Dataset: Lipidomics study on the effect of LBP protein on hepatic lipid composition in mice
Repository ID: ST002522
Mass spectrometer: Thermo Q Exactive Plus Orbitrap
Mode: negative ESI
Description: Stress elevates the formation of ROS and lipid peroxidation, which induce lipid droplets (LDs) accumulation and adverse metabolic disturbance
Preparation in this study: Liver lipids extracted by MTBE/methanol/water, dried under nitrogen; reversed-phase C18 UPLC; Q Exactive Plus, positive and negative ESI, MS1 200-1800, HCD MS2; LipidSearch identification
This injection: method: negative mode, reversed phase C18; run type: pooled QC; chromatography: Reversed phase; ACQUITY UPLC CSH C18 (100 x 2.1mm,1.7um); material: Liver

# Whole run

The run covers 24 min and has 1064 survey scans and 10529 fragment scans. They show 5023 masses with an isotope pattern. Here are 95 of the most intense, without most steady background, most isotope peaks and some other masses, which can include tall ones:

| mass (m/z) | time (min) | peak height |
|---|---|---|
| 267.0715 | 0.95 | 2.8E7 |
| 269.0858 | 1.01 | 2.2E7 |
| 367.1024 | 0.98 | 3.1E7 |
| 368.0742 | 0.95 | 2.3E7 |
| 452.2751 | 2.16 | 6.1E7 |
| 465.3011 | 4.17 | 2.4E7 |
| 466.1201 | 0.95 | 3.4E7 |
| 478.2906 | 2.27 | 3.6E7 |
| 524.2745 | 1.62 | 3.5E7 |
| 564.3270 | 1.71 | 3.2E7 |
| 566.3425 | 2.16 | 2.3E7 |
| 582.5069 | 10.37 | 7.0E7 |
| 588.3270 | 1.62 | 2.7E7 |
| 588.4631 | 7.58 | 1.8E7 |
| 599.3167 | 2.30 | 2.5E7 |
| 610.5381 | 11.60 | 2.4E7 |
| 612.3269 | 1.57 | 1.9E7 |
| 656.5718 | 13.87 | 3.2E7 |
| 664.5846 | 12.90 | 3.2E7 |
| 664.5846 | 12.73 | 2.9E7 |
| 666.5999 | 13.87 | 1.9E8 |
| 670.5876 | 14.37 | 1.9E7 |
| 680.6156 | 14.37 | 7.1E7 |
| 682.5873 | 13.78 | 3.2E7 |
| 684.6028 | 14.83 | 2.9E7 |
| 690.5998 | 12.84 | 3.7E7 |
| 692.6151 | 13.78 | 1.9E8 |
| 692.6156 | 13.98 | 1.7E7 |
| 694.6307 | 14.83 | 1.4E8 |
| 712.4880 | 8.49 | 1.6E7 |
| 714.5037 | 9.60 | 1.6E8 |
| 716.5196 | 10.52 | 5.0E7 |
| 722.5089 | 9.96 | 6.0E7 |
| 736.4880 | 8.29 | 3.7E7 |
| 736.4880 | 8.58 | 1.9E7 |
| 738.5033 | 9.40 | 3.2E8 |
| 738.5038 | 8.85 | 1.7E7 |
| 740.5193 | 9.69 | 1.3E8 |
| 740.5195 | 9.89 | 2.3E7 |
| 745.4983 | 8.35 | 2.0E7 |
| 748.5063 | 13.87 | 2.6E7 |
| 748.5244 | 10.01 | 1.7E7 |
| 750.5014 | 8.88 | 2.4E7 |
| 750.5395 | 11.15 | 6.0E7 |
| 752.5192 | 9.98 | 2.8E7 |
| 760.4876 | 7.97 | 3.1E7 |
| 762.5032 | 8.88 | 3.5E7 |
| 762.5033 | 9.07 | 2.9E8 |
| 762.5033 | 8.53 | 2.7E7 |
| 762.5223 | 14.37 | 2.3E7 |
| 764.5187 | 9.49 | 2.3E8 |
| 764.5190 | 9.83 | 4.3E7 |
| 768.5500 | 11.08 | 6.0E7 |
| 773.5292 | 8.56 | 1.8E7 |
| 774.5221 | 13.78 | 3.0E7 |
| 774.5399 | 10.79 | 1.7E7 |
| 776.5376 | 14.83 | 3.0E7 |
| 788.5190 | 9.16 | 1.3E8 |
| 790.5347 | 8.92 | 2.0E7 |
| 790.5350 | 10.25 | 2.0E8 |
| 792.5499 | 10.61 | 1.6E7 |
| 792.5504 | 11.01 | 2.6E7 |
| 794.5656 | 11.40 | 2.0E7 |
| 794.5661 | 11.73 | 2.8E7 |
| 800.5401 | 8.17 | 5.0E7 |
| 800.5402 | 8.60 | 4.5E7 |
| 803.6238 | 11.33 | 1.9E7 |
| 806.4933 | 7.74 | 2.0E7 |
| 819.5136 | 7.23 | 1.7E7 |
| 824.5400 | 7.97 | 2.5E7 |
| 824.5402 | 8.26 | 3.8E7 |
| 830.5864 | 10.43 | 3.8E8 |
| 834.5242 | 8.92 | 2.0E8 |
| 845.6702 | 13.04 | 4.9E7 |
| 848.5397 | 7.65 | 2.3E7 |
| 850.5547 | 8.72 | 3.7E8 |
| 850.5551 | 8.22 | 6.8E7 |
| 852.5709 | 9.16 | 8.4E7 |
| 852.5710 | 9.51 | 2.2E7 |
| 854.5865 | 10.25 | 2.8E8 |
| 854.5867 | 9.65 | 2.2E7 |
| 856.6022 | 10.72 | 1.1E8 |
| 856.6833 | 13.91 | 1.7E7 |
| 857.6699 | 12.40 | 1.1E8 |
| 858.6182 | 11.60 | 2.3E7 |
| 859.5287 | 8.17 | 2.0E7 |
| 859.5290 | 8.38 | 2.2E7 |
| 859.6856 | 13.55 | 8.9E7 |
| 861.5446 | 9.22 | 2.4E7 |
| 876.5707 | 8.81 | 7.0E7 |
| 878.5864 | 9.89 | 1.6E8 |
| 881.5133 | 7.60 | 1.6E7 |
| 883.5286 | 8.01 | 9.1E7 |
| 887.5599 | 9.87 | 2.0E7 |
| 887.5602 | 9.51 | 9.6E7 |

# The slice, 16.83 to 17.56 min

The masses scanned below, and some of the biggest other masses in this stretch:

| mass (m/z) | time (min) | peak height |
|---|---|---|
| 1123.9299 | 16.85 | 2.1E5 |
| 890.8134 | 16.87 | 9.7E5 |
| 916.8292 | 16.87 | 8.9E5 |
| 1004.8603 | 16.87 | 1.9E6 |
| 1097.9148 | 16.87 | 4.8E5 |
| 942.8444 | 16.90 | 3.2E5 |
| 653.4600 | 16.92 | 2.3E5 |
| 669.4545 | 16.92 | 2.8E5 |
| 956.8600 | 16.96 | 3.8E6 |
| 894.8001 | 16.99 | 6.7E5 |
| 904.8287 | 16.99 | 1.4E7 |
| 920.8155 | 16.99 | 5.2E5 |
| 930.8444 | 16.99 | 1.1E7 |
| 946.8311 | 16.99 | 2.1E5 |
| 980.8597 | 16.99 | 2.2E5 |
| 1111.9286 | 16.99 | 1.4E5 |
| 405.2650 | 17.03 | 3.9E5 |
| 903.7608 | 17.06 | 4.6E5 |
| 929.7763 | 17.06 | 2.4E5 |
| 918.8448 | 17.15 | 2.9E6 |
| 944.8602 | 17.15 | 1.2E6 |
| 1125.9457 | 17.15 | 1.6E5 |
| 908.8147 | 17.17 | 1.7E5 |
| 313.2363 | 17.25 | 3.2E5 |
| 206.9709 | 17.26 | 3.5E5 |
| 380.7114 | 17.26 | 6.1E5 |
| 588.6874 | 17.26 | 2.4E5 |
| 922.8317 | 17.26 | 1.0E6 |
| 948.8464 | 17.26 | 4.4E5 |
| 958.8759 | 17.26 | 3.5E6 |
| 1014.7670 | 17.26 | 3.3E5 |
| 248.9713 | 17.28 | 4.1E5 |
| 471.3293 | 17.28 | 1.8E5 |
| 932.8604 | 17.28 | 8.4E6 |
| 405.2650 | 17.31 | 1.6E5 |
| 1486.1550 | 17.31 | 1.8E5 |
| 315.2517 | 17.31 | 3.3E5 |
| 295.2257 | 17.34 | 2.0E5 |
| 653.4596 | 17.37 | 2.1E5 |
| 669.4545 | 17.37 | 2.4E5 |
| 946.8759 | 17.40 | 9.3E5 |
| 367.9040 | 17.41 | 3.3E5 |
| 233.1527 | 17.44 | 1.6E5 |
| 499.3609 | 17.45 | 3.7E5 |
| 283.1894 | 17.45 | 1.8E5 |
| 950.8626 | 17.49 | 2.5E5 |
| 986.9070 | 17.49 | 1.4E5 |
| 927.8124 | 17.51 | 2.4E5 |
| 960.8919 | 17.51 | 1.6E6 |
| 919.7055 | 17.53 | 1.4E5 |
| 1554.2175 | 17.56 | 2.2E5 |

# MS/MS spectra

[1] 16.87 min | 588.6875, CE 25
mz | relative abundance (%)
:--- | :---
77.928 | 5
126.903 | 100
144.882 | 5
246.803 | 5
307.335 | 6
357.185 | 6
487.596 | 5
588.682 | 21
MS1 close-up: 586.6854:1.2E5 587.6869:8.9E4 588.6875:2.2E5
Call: Likely inorganic or metal-containing ion. (p = 0.65)

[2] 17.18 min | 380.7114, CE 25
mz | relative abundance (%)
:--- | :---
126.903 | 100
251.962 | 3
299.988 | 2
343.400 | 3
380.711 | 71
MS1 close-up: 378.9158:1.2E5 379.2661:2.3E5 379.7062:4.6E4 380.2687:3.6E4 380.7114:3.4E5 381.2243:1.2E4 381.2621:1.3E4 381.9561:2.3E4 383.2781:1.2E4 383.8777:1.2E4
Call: Likely inorganic or metal-containing ion. (p = 0.65)

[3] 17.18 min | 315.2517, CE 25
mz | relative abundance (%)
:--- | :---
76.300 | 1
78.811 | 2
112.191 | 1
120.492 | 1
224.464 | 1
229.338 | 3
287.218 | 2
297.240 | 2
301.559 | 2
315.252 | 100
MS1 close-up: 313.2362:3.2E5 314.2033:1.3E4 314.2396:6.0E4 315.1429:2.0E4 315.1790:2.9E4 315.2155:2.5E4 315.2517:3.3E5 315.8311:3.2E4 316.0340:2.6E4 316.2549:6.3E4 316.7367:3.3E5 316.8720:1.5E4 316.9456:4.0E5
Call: Ion formula probably C18H35O4-. This scan alone may not settle the call.

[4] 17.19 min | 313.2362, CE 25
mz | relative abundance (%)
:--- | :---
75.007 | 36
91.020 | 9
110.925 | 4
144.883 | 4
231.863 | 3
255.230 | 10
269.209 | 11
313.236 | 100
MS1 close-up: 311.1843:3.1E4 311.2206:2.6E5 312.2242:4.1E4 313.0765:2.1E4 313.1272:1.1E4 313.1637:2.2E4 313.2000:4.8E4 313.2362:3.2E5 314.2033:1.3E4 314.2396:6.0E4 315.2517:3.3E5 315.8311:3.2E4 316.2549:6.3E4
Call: Ion formula probably C18H33O4-. This scan alone may not settle the call.

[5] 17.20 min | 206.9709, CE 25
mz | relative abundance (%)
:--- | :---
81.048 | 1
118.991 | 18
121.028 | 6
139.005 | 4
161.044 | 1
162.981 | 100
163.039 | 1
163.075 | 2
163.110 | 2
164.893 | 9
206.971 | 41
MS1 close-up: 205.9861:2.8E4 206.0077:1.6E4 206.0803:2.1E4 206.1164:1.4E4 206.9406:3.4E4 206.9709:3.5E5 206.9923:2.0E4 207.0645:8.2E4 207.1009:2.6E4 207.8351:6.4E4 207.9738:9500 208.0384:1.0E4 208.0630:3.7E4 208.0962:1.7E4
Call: Likely inorganic or metal-containing ion. This scan alone may not settle the call. (p = 0.78)

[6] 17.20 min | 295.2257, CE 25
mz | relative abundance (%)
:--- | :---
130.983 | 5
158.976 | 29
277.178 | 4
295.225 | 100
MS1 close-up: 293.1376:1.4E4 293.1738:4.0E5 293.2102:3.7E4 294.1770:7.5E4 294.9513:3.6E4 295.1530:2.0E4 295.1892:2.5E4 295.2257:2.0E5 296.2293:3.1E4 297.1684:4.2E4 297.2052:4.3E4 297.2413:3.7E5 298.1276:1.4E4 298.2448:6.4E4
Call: Ion formula probably C18H31O3-. This scan alone may not settle the call.

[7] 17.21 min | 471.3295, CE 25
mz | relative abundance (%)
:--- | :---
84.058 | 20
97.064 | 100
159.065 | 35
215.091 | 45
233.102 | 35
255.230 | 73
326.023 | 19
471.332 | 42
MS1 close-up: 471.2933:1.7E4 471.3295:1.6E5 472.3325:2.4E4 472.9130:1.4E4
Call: Ion formula C26H47O7-; adduct and structure open. (p = 0.99). Likely class: Glycerolipids.
Annotated peaks: m/z 159.065 C7H11O4- | m/z 215.091 C10H15O5- | m/z 233.102 C10H17O6- | m/z 255.230 C16H31O2- | m/z 471.332 C26H47O7- (precursor)

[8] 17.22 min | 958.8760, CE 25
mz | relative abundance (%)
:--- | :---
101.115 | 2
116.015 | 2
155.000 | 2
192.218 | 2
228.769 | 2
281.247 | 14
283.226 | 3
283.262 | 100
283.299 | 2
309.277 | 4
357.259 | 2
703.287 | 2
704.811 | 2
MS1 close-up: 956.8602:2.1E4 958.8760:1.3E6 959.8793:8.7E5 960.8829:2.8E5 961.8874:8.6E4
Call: Ion formula probably C61H116NO6-. This scan alone may not settle the call. (p = 0.70).
Annotated peaks: m/z 281.247 C18H33O2- | m/z 283.262 C18H35O2-

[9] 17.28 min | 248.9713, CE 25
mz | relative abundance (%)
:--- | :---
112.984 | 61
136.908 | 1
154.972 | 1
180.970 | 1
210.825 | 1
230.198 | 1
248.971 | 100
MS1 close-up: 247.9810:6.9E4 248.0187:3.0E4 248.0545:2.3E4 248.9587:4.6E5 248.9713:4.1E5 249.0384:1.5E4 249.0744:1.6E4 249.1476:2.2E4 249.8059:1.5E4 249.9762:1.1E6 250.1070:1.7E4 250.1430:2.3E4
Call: Likely inorganic or metal-containing ion. This scan alone may not settle the call. (p = 0.78) The spectrum may be mixed.

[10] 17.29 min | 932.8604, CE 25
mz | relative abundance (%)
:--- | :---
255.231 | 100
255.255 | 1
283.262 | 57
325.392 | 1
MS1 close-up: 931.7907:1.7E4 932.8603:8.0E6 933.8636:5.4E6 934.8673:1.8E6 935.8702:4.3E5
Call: Ion formula probably C59H114NO6-. This scan alone may not settle the call. (p = 0.80).
Annotated peaks: m/z 255.231 C16H31O2- | m/z 283.262 C18H35O2-

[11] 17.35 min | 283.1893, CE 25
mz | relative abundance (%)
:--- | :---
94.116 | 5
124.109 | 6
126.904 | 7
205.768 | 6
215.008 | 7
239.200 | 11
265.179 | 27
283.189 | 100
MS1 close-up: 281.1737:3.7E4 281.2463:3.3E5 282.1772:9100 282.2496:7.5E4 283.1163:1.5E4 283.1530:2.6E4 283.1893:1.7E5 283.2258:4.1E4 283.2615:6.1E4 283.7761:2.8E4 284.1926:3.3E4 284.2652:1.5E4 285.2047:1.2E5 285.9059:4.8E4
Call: Ion C16H27O4-, likely [M-H]- of C16H28O4; structure open. This scan alone may not settle the call. (p = 0.85).
Annotated peaks: m/z 239.200 C15H27O2- (loss of CO2) | m/z 265.179 C16H25O3- (loss of H2O) | m/z 283.189 C16H27O4- (precursor)
Possible structures for C16H28O4 [M-H]- (probability): 8-[(1R,2S)-2-(2-carboxyethyl)cyclopentyl]octanoic acid, O=C(O)CCCCCCCC1CCCC1CCC(=O)O 0.10 | Koninginin A, CCCCCCC1OC23OC1CCC2C(O)CCC3O 0.07 | something else 0.83

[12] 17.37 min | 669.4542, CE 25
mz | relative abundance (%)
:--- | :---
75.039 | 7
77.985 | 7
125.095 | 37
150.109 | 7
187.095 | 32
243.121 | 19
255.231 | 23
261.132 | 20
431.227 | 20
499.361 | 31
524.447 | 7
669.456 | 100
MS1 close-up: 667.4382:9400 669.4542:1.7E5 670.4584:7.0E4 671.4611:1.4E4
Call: Ion formula C37H65O10-; adduct and structure open. (p = 0.99). Likely class: Glycerolipids.
Annotated peaks: m/z 187.095 C9H15O4- | m/z 243.121 C12H19O5- | m/z 255.231 C16H31O2- | m/z 261.132 C12H21O6- | m/z 499.361 C28H51O7- | m/z 669.456 C37H65O10- (precursor)

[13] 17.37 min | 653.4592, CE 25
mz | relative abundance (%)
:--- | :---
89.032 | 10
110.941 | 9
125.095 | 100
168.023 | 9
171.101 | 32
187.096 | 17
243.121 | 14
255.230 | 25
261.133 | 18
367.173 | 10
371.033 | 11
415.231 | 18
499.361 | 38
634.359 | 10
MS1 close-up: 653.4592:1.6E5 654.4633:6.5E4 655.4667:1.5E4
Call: Ion formula C37H65O9-; adduct and structure open. (p = 1.00). Likely class: Glycerolipids.
Annotated peaks: m/z 171.101 C9H15O3- | m/z 187.096 C9H15O4- | m/z 255.230 C16H31O2- | m/z 261.133 C12H21O6- | m/z 367.173 C19H27O7- | m/z 415.231 C21H35O8- | m/z 499.361 C28H51O7-

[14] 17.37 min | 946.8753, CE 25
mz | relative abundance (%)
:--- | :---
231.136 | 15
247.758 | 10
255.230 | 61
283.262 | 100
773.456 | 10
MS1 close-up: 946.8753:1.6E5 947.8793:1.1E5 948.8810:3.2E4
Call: Ion formula C60H116NO6-; adduct and structure open. (p = 0.99). Likely class: Fatty Acyls.
Annotated peaks: m/z 231.136 C15H19O2- | m/z 255.230 C16H31O2- | m/z 283.262 C18H35O2-
Possible structures for C60H117NO6 [M-H]- (probability): 2-[bis(2-octadecanoyloxyethyl)amino]ethyl octadecanoate, CCCCCCCCCCCCCCCCCC(=O)OCCN(CCOC(=O)CCCCCCCCCCCCCCCCC)CCOC(=O)CCCCCCCCCCCCCCCCC 0.12 | something else 0.88

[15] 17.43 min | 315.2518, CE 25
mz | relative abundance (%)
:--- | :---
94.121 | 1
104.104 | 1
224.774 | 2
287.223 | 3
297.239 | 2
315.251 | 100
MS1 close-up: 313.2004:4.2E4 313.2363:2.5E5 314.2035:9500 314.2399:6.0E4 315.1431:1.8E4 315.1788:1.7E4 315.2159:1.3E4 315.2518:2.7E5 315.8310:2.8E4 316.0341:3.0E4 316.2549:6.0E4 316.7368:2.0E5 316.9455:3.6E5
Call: Ion formula C18H35O4-; adduct and structure open. This scan alone may not settle the call.

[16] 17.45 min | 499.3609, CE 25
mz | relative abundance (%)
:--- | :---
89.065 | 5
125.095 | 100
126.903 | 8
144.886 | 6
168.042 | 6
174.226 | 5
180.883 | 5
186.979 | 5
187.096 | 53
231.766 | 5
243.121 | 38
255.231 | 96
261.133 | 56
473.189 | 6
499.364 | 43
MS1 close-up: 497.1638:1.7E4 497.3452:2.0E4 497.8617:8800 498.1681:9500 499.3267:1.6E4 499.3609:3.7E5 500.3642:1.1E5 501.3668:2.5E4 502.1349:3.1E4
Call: Ion formula C28H51O7-; adduct and structure open. (p = 1.00).
Annotated peaks: m/z 187.096 C9H15O4- | m/z 243.121 C12H19O5- | m/z 255.231 C16H31O2- | m/z 261.133 C12H21O6- | m/z 499.364 C28H51O7- (precursor)

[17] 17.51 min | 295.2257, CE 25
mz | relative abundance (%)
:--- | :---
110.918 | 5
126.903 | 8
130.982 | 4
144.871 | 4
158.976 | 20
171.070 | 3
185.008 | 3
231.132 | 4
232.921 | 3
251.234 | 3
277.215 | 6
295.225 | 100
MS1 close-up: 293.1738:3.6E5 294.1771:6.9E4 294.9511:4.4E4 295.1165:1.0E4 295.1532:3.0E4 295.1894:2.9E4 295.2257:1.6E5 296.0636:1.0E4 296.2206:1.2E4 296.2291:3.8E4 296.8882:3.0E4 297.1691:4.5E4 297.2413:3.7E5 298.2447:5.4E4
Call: Ion formula probably C18H31O3-. This scan alone may not settle the call.

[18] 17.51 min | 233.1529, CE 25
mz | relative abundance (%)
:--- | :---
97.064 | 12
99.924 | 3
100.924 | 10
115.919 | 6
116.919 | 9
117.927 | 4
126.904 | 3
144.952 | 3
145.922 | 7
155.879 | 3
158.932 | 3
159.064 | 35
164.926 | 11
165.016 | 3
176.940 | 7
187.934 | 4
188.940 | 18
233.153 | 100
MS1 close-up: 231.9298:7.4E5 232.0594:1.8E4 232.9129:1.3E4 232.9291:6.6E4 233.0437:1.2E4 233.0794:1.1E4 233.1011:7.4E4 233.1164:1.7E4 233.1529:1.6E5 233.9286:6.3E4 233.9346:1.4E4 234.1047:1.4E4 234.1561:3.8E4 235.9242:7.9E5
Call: Likely inorganic or metal-containing ion. This scan alone may not settle the call. (p = 0.78) The spectrum may be mixed.

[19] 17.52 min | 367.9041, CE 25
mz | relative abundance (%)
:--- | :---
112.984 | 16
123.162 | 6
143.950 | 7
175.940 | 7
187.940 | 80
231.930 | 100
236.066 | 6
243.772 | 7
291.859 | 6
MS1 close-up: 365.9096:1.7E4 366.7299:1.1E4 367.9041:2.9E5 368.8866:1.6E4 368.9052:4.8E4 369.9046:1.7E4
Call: Likely inorganic or metal-containing ion. (p = 0.80)

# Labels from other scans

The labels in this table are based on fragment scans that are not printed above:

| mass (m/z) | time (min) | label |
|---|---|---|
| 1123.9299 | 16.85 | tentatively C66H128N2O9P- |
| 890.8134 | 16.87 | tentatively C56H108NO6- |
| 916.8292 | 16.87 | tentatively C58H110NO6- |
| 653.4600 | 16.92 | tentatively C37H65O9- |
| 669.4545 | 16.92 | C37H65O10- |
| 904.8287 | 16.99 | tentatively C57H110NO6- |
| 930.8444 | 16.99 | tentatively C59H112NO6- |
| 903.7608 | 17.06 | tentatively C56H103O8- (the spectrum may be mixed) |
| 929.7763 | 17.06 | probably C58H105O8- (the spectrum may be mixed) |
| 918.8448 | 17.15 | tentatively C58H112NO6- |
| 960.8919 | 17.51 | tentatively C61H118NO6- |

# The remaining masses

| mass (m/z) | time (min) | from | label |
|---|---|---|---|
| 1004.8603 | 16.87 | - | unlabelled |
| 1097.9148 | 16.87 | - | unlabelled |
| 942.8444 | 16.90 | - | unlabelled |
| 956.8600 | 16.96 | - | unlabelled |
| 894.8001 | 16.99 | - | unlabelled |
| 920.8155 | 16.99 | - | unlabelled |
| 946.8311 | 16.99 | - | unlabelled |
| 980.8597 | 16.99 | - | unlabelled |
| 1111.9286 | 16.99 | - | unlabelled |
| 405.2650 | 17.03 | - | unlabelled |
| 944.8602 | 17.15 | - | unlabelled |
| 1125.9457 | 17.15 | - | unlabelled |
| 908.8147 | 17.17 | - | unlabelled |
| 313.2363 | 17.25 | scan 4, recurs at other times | tentatively C18H33O4- (perhaps background, or a peak's tail) |
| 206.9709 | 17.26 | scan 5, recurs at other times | probably an inorganic or metal-containing ion (perhaps background, or a peak's tail) |
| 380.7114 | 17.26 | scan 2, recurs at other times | probably an inorganic or metal-containing ion (perhaps background, or a peak's tail) |
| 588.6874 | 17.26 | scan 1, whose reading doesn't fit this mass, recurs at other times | unlabelled (perhaps background, or a peak's tail) |
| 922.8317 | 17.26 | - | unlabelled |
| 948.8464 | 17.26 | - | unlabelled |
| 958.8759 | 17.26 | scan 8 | tentatively C61H116NO6- |
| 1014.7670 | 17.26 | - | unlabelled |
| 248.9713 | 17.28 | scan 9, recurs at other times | probably an inorganic or metal-containing ion (perhaps background, or a peak's tail) |
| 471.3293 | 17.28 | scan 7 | C26H47O7- |
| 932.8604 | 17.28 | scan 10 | tentatively C59H114NO6- |
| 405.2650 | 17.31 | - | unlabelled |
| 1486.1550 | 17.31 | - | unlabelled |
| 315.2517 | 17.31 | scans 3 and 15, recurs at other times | tentatively C18H35O4- (perhaps background, or a peak's tail) |
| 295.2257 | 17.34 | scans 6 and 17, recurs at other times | tentatively C18H31O3- (perhaps background, or a peak's tail) |
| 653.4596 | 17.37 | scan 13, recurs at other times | C37H65O9- (perhaps background, or a peak's tail) |
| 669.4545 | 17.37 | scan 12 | C37H65O10- |
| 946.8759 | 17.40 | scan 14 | C60H116NO6- |
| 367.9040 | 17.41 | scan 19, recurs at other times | probably an inorganic or metal-containing ion (perhaps background, or a peak's tail) |
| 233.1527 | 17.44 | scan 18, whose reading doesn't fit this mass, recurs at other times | unlabelled (perhaps background, or a peak's tail) |
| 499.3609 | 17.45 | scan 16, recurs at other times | C28H51O7- (perhaps background, or a peak's tail) |
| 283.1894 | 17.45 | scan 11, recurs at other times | probably C16H28O4 [M-H]- (perhaps background, or a peak's tail) |
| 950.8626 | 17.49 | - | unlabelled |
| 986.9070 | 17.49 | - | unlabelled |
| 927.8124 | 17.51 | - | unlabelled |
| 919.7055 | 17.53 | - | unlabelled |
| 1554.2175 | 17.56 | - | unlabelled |